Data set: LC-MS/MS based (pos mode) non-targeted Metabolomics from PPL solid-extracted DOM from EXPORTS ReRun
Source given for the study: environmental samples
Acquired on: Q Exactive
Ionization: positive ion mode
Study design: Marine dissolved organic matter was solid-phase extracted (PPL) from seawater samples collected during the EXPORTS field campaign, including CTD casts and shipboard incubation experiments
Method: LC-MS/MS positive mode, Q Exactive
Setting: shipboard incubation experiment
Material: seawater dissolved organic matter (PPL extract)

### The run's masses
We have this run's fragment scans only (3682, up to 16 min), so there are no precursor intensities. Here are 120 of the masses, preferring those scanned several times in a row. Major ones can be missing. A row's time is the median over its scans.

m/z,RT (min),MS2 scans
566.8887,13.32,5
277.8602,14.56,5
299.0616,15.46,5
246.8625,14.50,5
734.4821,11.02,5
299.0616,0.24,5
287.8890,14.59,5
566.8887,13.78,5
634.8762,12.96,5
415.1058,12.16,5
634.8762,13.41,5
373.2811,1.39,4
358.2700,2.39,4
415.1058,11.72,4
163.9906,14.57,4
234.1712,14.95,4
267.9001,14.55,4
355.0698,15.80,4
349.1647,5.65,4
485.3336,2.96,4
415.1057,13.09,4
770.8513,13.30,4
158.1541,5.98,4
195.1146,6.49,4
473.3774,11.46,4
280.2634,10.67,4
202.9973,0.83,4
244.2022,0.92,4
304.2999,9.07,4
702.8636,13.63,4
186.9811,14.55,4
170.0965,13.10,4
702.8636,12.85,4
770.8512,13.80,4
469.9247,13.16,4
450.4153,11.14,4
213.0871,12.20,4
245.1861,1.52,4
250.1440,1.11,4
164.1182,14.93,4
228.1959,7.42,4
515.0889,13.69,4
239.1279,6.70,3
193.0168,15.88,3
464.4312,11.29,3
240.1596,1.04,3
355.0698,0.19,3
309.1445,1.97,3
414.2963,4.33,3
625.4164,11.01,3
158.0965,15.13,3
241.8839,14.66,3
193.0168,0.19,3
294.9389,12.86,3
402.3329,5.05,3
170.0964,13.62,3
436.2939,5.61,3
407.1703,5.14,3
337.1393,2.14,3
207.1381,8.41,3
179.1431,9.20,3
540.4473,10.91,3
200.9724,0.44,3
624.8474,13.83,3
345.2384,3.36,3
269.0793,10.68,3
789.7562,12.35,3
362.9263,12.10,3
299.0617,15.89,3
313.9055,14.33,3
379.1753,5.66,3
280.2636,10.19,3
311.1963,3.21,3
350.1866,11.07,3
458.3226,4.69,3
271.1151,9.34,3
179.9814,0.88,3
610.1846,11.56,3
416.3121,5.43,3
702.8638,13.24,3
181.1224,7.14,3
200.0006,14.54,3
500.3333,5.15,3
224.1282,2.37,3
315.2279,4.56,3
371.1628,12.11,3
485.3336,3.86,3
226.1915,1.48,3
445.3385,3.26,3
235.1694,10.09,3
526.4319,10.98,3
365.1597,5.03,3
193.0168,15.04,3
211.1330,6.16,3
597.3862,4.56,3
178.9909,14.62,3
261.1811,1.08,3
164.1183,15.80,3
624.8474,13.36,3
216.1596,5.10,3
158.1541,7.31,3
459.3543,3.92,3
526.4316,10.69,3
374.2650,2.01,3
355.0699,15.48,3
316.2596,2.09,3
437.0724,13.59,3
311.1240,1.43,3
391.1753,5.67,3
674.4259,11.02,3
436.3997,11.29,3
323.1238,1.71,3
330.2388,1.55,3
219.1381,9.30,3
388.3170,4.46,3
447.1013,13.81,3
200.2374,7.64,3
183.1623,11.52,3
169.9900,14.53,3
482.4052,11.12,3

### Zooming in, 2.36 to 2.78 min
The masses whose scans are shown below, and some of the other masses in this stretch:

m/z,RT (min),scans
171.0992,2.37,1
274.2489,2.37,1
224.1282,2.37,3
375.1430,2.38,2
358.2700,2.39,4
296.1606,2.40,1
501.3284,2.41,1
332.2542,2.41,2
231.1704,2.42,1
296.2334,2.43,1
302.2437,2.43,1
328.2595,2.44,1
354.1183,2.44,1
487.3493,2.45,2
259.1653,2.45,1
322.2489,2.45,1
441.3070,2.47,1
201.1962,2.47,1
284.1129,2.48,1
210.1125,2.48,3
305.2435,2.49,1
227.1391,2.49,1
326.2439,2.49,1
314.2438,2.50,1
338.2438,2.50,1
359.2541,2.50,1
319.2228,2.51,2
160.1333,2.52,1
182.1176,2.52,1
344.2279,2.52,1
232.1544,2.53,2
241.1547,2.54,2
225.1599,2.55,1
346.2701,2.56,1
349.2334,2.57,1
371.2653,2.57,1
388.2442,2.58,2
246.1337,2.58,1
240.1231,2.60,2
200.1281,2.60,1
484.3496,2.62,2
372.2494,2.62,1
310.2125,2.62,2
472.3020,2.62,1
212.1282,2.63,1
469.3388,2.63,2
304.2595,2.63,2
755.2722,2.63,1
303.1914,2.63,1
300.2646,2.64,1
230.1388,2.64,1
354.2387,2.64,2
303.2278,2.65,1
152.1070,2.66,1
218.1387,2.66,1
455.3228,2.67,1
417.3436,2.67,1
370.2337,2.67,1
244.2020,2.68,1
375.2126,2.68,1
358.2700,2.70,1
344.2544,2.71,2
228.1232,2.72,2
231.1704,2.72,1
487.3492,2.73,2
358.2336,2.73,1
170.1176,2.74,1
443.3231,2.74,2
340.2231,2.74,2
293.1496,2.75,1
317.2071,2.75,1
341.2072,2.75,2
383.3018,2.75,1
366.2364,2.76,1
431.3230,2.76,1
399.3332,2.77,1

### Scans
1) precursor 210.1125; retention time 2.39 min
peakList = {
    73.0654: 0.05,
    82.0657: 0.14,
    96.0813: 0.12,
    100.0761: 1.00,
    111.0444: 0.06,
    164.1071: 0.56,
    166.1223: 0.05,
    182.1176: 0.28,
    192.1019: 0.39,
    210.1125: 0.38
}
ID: Composition C11H16NO3+; not identified further.
Peak assignments: 73.0654 C4H9O+; 82.0657 C5H8N+; 96.0813 C6H10N+; 100.0761 C5H10NO+; 111.0444 C6H7O2+; 164.1071 C10H14NO+; 166.1223 C10H16NO+; 182.1176 C10H16NO2+; 192.1019 C11H14NO2+; 210.1125 C11H16NO3+ (precursor)

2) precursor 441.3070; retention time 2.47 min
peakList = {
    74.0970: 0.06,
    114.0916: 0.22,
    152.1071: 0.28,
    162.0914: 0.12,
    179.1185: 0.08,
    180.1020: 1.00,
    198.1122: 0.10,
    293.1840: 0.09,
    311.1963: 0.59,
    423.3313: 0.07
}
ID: By mass alone: 152.1071 C9H14NO+, 114.0916 C6H12NO+, 74.0970 C4H12N+.

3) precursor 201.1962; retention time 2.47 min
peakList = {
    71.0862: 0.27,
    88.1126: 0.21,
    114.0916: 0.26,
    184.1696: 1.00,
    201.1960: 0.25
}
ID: Likely formula C11H24N2O ([M+H]+, ion C11H25N2O+).
Peak assignments: 71.0862 C5H11+; 88.1126 C5H14N+; 114.0916 C6H12NO+; 184.1696 C11H22NO+; 201.1960 C11H25N2O+ (precursor)
Possible structures for C11H24N2O [M+H]+ (probability): 6-amino-N-(2-methylbutyl)hexanamide, CCC(C)CNC(=O)CCCCCN: 23%; 6-amino-N-(3-methylbutyl)hexanamide, CC(C)CCNC(=O)CCCCCN: 8%; none of these: 69%

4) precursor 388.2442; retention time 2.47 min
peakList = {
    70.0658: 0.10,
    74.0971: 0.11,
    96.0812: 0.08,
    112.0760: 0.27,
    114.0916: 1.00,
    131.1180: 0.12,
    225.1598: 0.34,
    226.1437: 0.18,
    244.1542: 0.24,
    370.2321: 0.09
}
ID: Likely formula C18H33N3O6 ([M+H]+, ion C18H34N3O6+).
Peak assignments: 70.0658 C4H8N+; 74.0971 C4H12N+; 96.0812 C6H10N+; 112.0760 C6H10NO+; 114.0916 C6H12NO+; 131.1180 C6H15N2O+; 225.1598 C12H21N2O2+; 226.1437 C12H20NO3+; 244.1542 C12H22NO4+

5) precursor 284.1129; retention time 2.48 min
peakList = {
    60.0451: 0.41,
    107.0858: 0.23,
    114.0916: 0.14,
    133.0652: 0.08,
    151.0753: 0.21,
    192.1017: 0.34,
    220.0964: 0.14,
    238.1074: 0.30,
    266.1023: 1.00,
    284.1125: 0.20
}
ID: Likely formula C13H17NO6 ([M+H]+, ion C13H18NO6+).
Peak assignments: 60.0451 C2H6NO+; 107.0858 C8H11+; 114.0916 C6H12NO+; 133.0652 C9H9O+; 151.0753 C9H11O2+; 192.1017 C11H14NO2+; 238.1074 C12H16NO4+; 266.1023 C13H16NO5+; 284.1125 C13H18NO6+ (precursor)

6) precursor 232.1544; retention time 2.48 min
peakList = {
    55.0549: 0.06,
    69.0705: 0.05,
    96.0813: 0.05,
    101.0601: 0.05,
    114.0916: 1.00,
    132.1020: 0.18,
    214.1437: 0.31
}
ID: Composition C11H22NO4+; not identified further.
Peak assignments: 55.0549 C4H7+; 69.0705 C5H9+; 96.0813 C6H10N+; 101.0601 C5H9O2+; 114.0916 C6H12NO+; 132.1020 C6H14NO2+; 214.1437 C11H20NO3+

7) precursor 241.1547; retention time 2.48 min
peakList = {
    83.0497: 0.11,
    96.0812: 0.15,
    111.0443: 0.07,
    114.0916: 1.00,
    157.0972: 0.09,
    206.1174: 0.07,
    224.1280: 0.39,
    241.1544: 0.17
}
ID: Composition C12H21N2O3+; not identified further.
Peak assignments: 83.0497 C5H7O+; 96.0812 C6H10N+; 111.0443 C6H7O2+; 114.0916 C6H12NO+; 157.0972 C7H13N2O2+; 206.1174 C12H16NO2+; 224.1280 C12H18NO3+; 241.1544 C12H21N2O3+ (precursor)

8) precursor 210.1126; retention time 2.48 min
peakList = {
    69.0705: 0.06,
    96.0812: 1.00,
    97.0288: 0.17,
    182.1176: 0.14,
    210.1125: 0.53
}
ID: Composition C11H16NO3+; not identified further.
Peak assignments: 69.0705 C5H9+; 96.0812 C6H10N+; 97.0288 C5H5O2+; 182.1176 C10H16NO2+; 210.1125 C11H16NO3+ (precursor)

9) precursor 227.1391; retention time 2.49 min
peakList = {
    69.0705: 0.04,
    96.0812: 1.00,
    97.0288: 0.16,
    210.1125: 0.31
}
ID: Composition C11H19N2O3+; not identified further.
Peak assignments: 69.0705 C5H9+; 96.0812 C6H10N+; 97.0288 C5H5O2+; 210.1125 C11H16NO3+

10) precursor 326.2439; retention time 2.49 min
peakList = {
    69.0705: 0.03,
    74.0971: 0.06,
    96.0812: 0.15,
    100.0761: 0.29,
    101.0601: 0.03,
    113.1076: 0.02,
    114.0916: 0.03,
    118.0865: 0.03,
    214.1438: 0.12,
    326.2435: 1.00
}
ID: Composition C17H32N3O3+; not identified further.
Peak assignments: 69.0705 C5H9+; 74.0971 C4H12N+; 96.0812 C6H10N+; 100.0761 C5H10NO+; 101.0601 C5H9O2+; 113.1076 C6H13N2+; 114.0916 C6H12NO+; 118.0865 C5H12NO2+; 214.1438 C11H20NO3+; 326.2435 C17H32N3O3+ (precursor)

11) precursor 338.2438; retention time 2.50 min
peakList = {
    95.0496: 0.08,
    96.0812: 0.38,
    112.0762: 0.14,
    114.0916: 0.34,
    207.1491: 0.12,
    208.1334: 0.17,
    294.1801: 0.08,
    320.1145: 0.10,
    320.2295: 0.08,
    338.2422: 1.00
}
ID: Candidate ion formulas, none certain: C18H32N3O3+ 0.86. Top candidate: [M+H]+ of C18H31N3O3. If C18H32N3O3+: assigned ions: 208.1334 C12H18NO2+, 207.1491 C12H19N2O+, 114.0916 C6H12NO+, 112.0762 C6H10NO+, 96.0812 C6H10N+, 95.0496 C6H7O+.

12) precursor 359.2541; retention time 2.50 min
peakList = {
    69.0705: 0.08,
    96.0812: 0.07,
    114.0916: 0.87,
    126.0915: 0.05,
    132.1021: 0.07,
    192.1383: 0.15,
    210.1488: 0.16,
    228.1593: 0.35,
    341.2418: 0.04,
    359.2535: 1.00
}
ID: Likely formula C18H34N2O5 ([M+H]+, ion C18H35N2O5+).
Peak assignments: 69.0705 C5H9+; 96.0812 C6H10N+; 114.0916 C6H12NO+; 126.0915 C7H12NO+; 132.1021 C6H14NO2+; 192.1383 C12H18NO+; 210.1488 C12H20NO2+; 228.1593 C12H22NO3+; 359.2535 C18H35N2O5+ (precursor)
Possible structures for C18H34N2O5 [M+H]+ (probability): O=C(O)CCCCCNCCCCCC(=O)NCCCCCC(=O)O (in silico): 10%; none of these: 90%

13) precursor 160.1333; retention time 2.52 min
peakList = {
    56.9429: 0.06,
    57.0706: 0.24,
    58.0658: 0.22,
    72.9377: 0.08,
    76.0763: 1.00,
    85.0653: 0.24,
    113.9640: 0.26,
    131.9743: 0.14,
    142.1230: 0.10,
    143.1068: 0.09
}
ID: Composition C8H18NO2+; not identified further.
Peak assignments: 57.0706 C4H9+; 58.0658 C3H8N+; 76.0763 C3H10NO+; 85.0653 C5H9O+; 142.1230 C8H16NO+; 143.1068 C8H15O2+

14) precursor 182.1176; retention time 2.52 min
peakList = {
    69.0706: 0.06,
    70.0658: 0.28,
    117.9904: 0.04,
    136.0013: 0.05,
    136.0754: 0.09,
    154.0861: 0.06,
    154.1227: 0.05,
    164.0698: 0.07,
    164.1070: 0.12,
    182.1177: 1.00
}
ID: Composition C10H16NO2+; not identified further.
Peak assignments: 69.0706 C5H9+; 70.0658 C4H8N+; 136.0754 C8H10NO+; 154.0861 C8H12NO2+; 154.1227 C9H16NO+; 164.1070 C10H14NO+; 182.1177 C10H16NO2+ (precursor)

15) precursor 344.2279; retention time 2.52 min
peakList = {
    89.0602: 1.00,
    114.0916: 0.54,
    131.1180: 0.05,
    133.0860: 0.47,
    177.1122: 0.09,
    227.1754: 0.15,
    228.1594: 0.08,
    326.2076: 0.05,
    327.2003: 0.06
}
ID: Composition C14H34NO8+; not identified further.
Peak assignments: 89.0602 C4H9O2+; 133.0860 C6H13O3+; 177.1122 C8H17O4+; 228.1594 C12H22NO3+

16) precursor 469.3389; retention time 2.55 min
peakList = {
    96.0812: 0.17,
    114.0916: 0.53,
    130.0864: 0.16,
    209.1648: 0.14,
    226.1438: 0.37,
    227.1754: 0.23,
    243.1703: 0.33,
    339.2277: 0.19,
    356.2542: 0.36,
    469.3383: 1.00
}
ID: Composition C24H45N4O5+; not identified further.
Peak assignments: 96.0812 C6H10N+; 114.0916 C6H12NO+; 130.0864 C6H12NO2+; 209.1648 C12H21N2O+; 226.1438 C12H20NO3+; 227.1754 C12H23N2O2+; 243.1703 C12H23N2O3+; 469.3383 C24H45N4O5+ (precursor)

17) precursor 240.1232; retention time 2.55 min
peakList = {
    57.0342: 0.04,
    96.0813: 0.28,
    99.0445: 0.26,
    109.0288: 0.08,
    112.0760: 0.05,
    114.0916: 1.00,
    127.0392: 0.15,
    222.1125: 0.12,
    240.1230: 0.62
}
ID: Composition C12H18NO4+; not identified further.
Peak assignments: 57.0342 C3H5O+; 96.0813 C6H10N+; 99.0445 C5H7O2+; 109.0288 C6H5O2+; 112.0760 C6H10NO+; 114.0916 C6H12NO+; 127.0392 C6H7O3+; 222.1125 C12H16NO3+; 240.1230 C12H18NO4+ (precursor)

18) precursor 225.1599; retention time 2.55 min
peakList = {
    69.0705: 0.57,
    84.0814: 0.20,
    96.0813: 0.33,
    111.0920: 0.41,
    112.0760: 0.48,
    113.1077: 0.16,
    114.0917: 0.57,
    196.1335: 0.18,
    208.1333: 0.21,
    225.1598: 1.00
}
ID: Composition C12H21N2O2+; not identified further.
Peak assignments: 69.0705 C5H9+; 84.0814 C5H10N+; 96.0813 C6H10N+; 111.0920 C6H11N2+; 112.0760 C6H10NO+; 113.1077 C6H13N2+; 114.0917 C6H12NO+; 196.1335 C11H18NO2+; 208.1333 C12H18NO2+; 225.1598 C12H21N2O2+ (precursor)

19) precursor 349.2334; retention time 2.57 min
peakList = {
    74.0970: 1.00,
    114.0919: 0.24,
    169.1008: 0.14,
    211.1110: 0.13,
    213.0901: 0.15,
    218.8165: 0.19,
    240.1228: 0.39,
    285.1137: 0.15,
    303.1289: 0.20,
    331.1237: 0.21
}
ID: By mass alone: 114.0919 C6H12NO+, 74.0970 C4H12N+.

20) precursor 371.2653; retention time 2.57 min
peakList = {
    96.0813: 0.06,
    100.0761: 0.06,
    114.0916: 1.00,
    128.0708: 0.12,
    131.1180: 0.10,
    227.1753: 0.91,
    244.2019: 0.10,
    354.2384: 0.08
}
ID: Likely formula C18H34N4O4 ([M+H]+, ion C18H35N4O4+). Likely class: Fatty Acyls.
Peak assignments: 96.0813 C6H10N+; 100.0761 C5H10NO+; 114.0916 C6H12NO+; 128.0708 C6H10NO2+; 131.1180 C6H15N2O+; 227.1753 C12H23N2O2+; 244.2019 C12H26N3O2+
Possible structures for C18H34N4O4 [M+H]+ (probability): NC(=O)CCCCCNC(=O)CCCCCNC(=O)CCCCC(N)=O (in silico): 22%; none of these: 78%

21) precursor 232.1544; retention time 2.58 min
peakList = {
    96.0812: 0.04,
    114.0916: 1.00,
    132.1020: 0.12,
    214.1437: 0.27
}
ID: Composition C11H22NO4+; not identified further.
Peak assignments: 96.0812 C6H10N+; 114.0916 C6H12NO+; 132.1020 C6H14NO2+; 214.1437 C11H20NO3+

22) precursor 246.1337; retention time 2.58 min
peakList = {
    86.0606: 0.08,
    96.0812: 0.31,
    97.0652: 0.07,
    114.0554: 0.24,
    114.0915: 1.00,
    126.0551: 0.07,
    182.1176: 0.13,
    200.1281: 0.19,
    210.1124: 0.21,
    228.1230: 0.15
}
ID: Composition C11H20NO5+; not identified further. Likely class: Fatty Acyls.
Peak assignments: 86.0606 C4H8NO+; 96.0812 C6H10N+; 97.0652 C6H9O+; 114.0554 C5H8NO2+; 114.0915 C6H12NO+; 126.0551 C6H8NO2+; 182.1176 C10H16NO2+; 200.1281 C10H18NO3+; 210.1124 C11H16NO3+; 228.1230 C11H18NO4+

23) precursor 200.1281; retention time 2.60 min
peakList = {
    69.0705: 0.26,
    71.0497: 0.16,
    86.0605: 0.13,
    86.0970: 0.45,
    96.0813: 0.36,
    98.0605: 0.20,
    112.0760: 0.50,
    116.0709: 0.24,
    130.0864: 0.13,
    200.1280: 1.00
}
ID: Composition C10H18NO3+; not identified further. Possibly formed in the source.
Peak assignments: 69.0705 C5H9+; 71.0497 C4H7O+; 86.0605 C4H8NO+; 86.0970 C5H12N+; 96.0813 C6H10N+; 98.0605 C5H8NO+; 112.0760 C6H10NO+; 116.0709 C5H10NO2+; 130.0864 C6H12NO2+; 200.1280 C10H18NO3+ (precursor)

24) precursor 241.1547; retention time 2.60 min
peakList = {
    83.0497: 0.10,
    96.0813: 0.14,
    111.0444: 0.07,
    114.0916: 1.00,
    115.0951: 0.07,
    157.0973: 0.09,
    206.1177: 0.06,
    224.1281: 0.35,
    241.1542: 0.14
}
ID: Composition C12H21N2O3+; not identified further.
Peak assignments: 83.0497 C5H7O+; 96.0813 C6H10N+; 111.0444 C6H7O2+; 114.0916 C6H12NO+; 157.0973 C7H13N2O2+; 206.1177 C12H16NO2+; 224.1281 C12H18NO3+; 241.1542 C12H21N2O3+ (precursor)

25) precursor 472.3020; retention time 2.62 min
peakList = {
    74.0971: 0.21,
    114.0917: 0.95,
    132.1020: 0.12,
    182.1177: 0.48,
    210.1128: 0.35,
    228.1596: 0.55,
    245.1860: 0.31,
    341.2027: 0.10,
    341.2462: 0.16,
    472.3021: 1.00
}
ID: Likely formula C23H41N3O7 ([M+H]+, ion C23H42N3O7+).
Peak assignments: 74.0971 C4H12N+; 114.0917 C6H12NO+; 132.1020 C6H14NO2+; 182.1177 C10H16NO2+; 210.1128 C11H16NO3+; 228.1596 C12H22NO3+; 245.1860 C12H25N2O3+; 472.3021 C23H42N3O7+ (precursor)

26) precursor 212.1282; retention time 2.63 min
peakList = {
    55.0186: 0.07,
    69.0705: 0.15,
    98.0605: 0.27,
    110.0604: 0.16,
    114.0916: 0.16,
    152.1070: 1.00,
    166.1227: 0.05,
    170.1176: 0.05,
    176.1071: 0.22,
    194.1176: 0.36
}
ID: Composition C11H18NO3+; not identified further.
Peak assignments: 55.0186 C3H3O+; 69.0705 C5H9+; 98.0605 C5H8NO+; 110.0604 C6H8NO+; 114.0916 C6H12NO+; 152.1070 C9H14NO+; 166.1227 C10H16NO+; 170.1176 C9H16NO2+; 176.1071 C11H14NO+; 194.1176 C11H16NO2+

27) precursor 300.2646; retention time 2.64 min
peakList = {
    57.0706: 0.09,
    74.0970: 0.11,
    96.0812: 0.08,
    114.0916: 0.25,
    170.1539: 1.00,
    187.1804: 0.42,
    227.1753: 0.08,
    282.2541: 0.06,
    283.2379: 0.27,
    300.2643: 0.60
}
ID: Likely formula C16H33N3O2 ([M+H]+, ion C16H34N3O2+).
Peak assignments: 57.0706 C4H9+; 74.0970 C4H12N+; 96.0812 C6H10N+; 114.0916 C6H12NO+; 170.1539 C10H20NO+; 187.1804 C10H23N2O+; 227.1753 C12H23N2O2+; 282.2541 C16H32N3O+; 283.2379 C16H31N2O2+; 300.2643 C16H34N3O2+ (precursor)

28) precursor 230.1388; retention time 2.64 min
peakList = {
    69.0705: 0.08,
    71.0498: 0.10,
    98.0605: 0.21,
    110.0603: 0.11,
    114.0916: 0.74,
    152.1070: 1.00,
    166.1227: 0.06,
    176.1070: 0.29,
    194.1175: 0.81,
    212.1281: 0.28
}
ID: Likely formula C11H19NO4 ([M+H]+, ion C11H20NO4+).
Peak assignments: 69.0705 C5H9+; 71.0498 C4H7O+; 98.0605 C5H8NO+; 110.0603 C6H8NO+; 114.0916 C6H12NO+; 152.1070 C9H14NO+; 166.1227 C10H16NO+; 176.1070 C11H14NO+; 194.1175 C11H16NO2+; 212.1281 C11H18NO3+

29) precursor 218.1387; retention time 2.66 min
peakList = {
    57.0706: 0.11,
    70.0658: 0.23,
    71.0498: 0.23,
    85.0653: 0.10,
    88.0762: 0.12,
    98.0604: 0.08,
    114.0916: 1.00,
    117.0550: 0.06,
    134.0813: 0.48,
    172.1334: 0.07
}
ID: Composition C10H20NO4+; not identified further.
Peak assignments: 57.0706 C4H9+; 70.0658 C4H8N+; 71.0498 C4H7O+; 85.0653 C5H9O+; 88.0762 C4H10NO+; 98.0604 C5H8NO+; 114.0916 C6H12NO+; 117.0550 C5H9O3+; 134.0813 C5H12NO3+; 172.1334 C9H18NO2+

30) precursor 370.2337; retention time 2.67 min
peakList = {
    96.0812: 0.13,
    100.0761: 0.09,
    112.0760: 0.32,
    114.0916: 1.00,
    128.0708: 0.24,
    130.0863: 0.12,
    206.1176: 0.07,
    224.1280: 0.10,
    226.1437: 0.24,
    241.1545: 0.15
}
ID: Ion formula probably C18H32N3O5+.
Peak assignments: 96.0812 C6H10N+; 100.0761 C5H10NO+; 112.0760 C6H10NO+; 114.0916 C6H12NO+; 128.0708 C6H10NO2+; 130.0863 C6H12NO2+; 206.1176 C12H16NO2+; 224.1280 C12H18NO3+; 226.1437 C12H20NO3+; 241.1545 C12H21N2O3+

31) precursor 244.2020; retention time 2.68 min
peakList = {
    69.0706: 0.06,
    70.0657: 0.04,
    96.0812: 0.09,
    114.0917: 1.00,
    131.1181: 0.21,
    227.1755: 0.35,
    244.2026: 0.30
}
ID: Composition C12H26N3O2+; not identified further.
Peak assignments: 69.0706 C5H9+; 70.0657 C4H8N+; 96.0812 C6H10N+; 114.0917 C6H12NO+; 131.1181 C6H15N2O+; 227.1755 C12H23N2O2+; 244.2026 C12H26N3O2+ (precursor)

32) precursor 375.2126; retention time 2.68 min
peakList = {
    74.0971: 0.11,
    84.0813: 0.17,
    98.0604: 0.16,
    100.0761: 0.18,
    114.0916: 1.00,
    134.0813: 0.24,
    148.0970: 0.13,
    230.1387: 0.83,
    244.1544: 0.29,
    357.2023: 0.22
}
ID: Likely formula C17H30N2O7 ([M+H]+, ion C17H31N2O7+). Likely class: Carboxylic acids and derivatives.
Peak assignments: 74.0971 C4H12N+; 84.0813 C5H10N+; 98.0604 C5H8NO+; 100.0761 C5H10NO+; 114.0916 C6H12NO+; 134.0813 C5H12NO3+; 148.0970 C6H14NO3+; 230.1387 C11H20NO4+; 244.1544 C12H22NO4+; 357.2023 C17H29N2O6+

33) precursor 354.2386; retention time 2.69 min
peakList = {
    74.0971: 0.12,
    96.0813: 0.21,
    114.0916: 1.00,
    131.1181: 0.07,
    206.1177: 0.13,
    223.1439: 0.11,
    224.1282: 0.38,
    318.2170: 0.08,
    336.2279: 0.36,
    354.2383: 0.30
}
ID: Elutes with scan 20, and the two masses fit one molecule, C18H34N4O4, as [M+H]+ there and [M+H-NH3]+ here. The ion is then C18H32N3O4+.
Peak assignments: 74.0971 C4H12N+; 96.0813 C6H10N+; 114.0916 C6H12NO+; 131.1181 C6H15N2O+; 206.1177 C12H16NO2+; 223.1439 C12H19N2O2+; 224.1282 C12H18NO3+; 354.2383 C18H32N3O4+ (precursor)

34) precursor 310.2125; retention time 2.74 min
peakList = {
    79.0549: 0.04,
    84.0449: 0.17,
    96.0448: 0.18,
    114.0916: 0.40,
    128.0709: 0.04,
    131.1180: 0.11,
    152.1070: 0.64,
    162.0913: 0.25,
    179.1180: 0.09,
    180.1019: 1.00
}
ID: Composition C16H28N3O3+; not identified further.
Peak assignments: 79.0549 C6H7+; 84.0449 C4H6NO+; 96.0448 C5H6NO+; 114.0916 C6H12NO+; 128.0709 C6H10NO2+; 131.1180 C6H15N2O+; 152.1070 C9H14NO+; 162.0913 C10H12NO+; 179.1180 C10H15N2O+; 180.1019 C10H14NO2+

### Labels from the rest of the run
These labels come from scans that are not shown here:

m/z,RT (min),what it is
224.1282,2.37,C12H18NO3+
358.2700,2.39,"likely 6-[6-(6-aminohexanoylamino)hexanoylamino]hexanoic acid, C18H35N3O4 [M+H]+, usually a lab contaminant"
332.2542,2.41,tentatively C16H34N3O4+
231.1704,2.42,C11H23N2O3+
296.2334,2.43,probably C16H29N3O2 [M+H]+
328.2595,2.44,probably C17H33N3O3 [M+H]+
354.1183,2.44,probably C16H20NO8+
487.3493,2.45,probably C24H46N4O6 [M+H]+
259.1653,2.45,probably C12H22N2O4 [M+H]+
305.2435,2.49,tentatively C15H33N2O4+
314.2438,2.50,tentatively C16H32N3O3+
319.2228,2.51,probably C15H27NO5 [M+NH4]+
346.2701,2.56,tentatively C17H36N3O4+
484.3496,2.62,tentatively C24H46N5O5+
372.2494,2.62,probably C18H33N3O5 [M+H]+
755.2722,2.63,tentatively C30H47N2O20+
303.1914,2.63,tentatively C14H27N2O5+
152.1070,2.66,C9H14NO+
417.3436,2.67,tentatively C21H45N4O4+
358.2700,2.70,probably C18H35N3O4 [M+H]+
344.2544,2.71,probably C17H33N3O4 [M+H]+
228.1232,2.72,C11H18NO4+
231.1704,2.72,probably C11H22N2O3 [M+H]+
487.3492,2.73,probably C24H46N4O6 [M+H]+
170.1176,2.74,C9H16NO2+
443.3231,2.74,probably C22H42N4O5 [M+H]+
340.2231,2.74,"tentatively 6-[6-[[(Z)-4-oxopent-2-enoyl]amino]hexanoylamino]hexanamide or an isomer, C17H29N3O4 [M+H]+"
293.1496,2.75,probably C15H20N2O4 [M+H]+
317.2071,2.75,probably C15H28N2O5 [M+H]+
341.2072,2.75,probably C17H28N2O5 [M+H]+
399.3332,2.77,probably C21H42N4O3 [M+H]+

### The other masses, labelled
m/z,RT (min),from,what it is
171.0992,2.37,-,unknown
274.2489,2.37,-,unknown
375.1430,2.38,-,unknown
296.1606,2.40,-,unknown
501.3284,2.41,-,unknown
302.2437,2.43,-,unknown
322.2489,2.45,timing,"probably [M+H-2H2O]+ of the molecule that gives 358.2700 (C18H35N3O4), usually a lab contaminant"
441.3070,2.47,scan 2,unknown
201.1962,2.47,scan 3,probably C11H24N2O [M+H]+
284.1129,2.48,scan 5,probably C13H17NO6 [M+H]+
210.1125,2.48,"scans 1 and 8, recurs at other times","C11H16NO3+ (perhaps background, or a peak's tail)"
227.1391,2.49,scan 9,C11H19N2O3+
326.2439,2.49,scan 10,C17H32N3O3+
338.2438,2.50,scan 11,unknown
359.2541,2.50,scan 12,probably C18H34N2O5 [M+H]+
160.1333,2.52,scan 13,C8H18NO2+
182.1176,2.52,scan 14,C10H16NO2+
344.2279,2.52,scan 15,C14H34NO8+
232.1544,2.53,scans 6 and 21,C11H22NO4+
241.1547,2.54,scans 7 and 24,C12H21N2O3+
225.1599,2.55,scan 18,C12H21N2O2+
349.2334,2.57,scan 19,unknown
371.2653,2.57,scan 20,probably C18H34N4O4 [M+H]+
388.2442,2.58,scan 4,probably C18H33N3O6 [M+H]+
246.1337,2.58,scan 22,C11H20NO5+
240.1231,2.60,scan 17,C12H18NO4+
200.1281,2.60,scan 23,C10H18NO3+
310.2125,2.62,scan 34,C16H28N3O3+
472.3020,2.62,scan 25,probably C23H41N3O7 [M+H]+
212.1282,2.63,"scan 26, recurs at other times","C11H18NO3+ (perhaps background, or a peak's tail)"
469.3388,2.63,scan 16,C24H45N4O5+
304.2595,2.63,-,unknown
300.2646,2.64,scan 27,probably C16H33N3O2 [M+H]+
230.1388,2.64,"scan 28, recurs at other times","probably C11H19NO4 [M+H]+ (perhaps background, or a peak's tail)"
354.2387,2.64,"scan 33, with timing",probably [M+H-NH3]+ of the molecule that gives 371.2653 (C18H34N4O4)
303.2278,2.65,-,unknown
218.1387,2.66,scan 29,C10H20NO4+
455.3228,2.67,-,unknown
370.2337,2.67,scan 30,tentatively C18H32N3O5+
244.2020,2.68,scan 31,C12H26N3O2+
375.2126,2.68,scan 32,probably C17H30N2O7 [M+H]+
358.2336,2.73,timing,probably [M+NH4]+ of the molecule that gives 341.2072 (C17H28N2O5)
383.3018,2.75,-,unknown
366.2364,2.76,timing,probably [M+Na]+ of the molecule that gives 344.2544 (C17H33N3O4)
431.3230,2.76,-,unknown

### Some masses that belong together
- At 2.39 min, 2 masses probably come from one molecule, likely 6-[6-(6-aminohexanoylamino)hexanoylamino]hexanoic acid (C18H35N3O4), usually a lab contaminant: 358.2700 [M+H]+ and 322.2489 [M+H-2H2O]+.
- At 2.57 min, 2 masses probably come from one molecule, C18H34N4O4: 371.2653 [M+H]+ and 354.2387 [M+H-NH3]+.
- At 2.71 min, 2 masses probably come from one molecule, C17H33N3O4: 344.2544 [M+H]+ and 366.2364 [M+Na]+.
- At 2.75 min, 2 masses probably come from one molecule, C17H28N2O5: 341.2072 [M+H]+ and 358.2336 [M+NH4]+.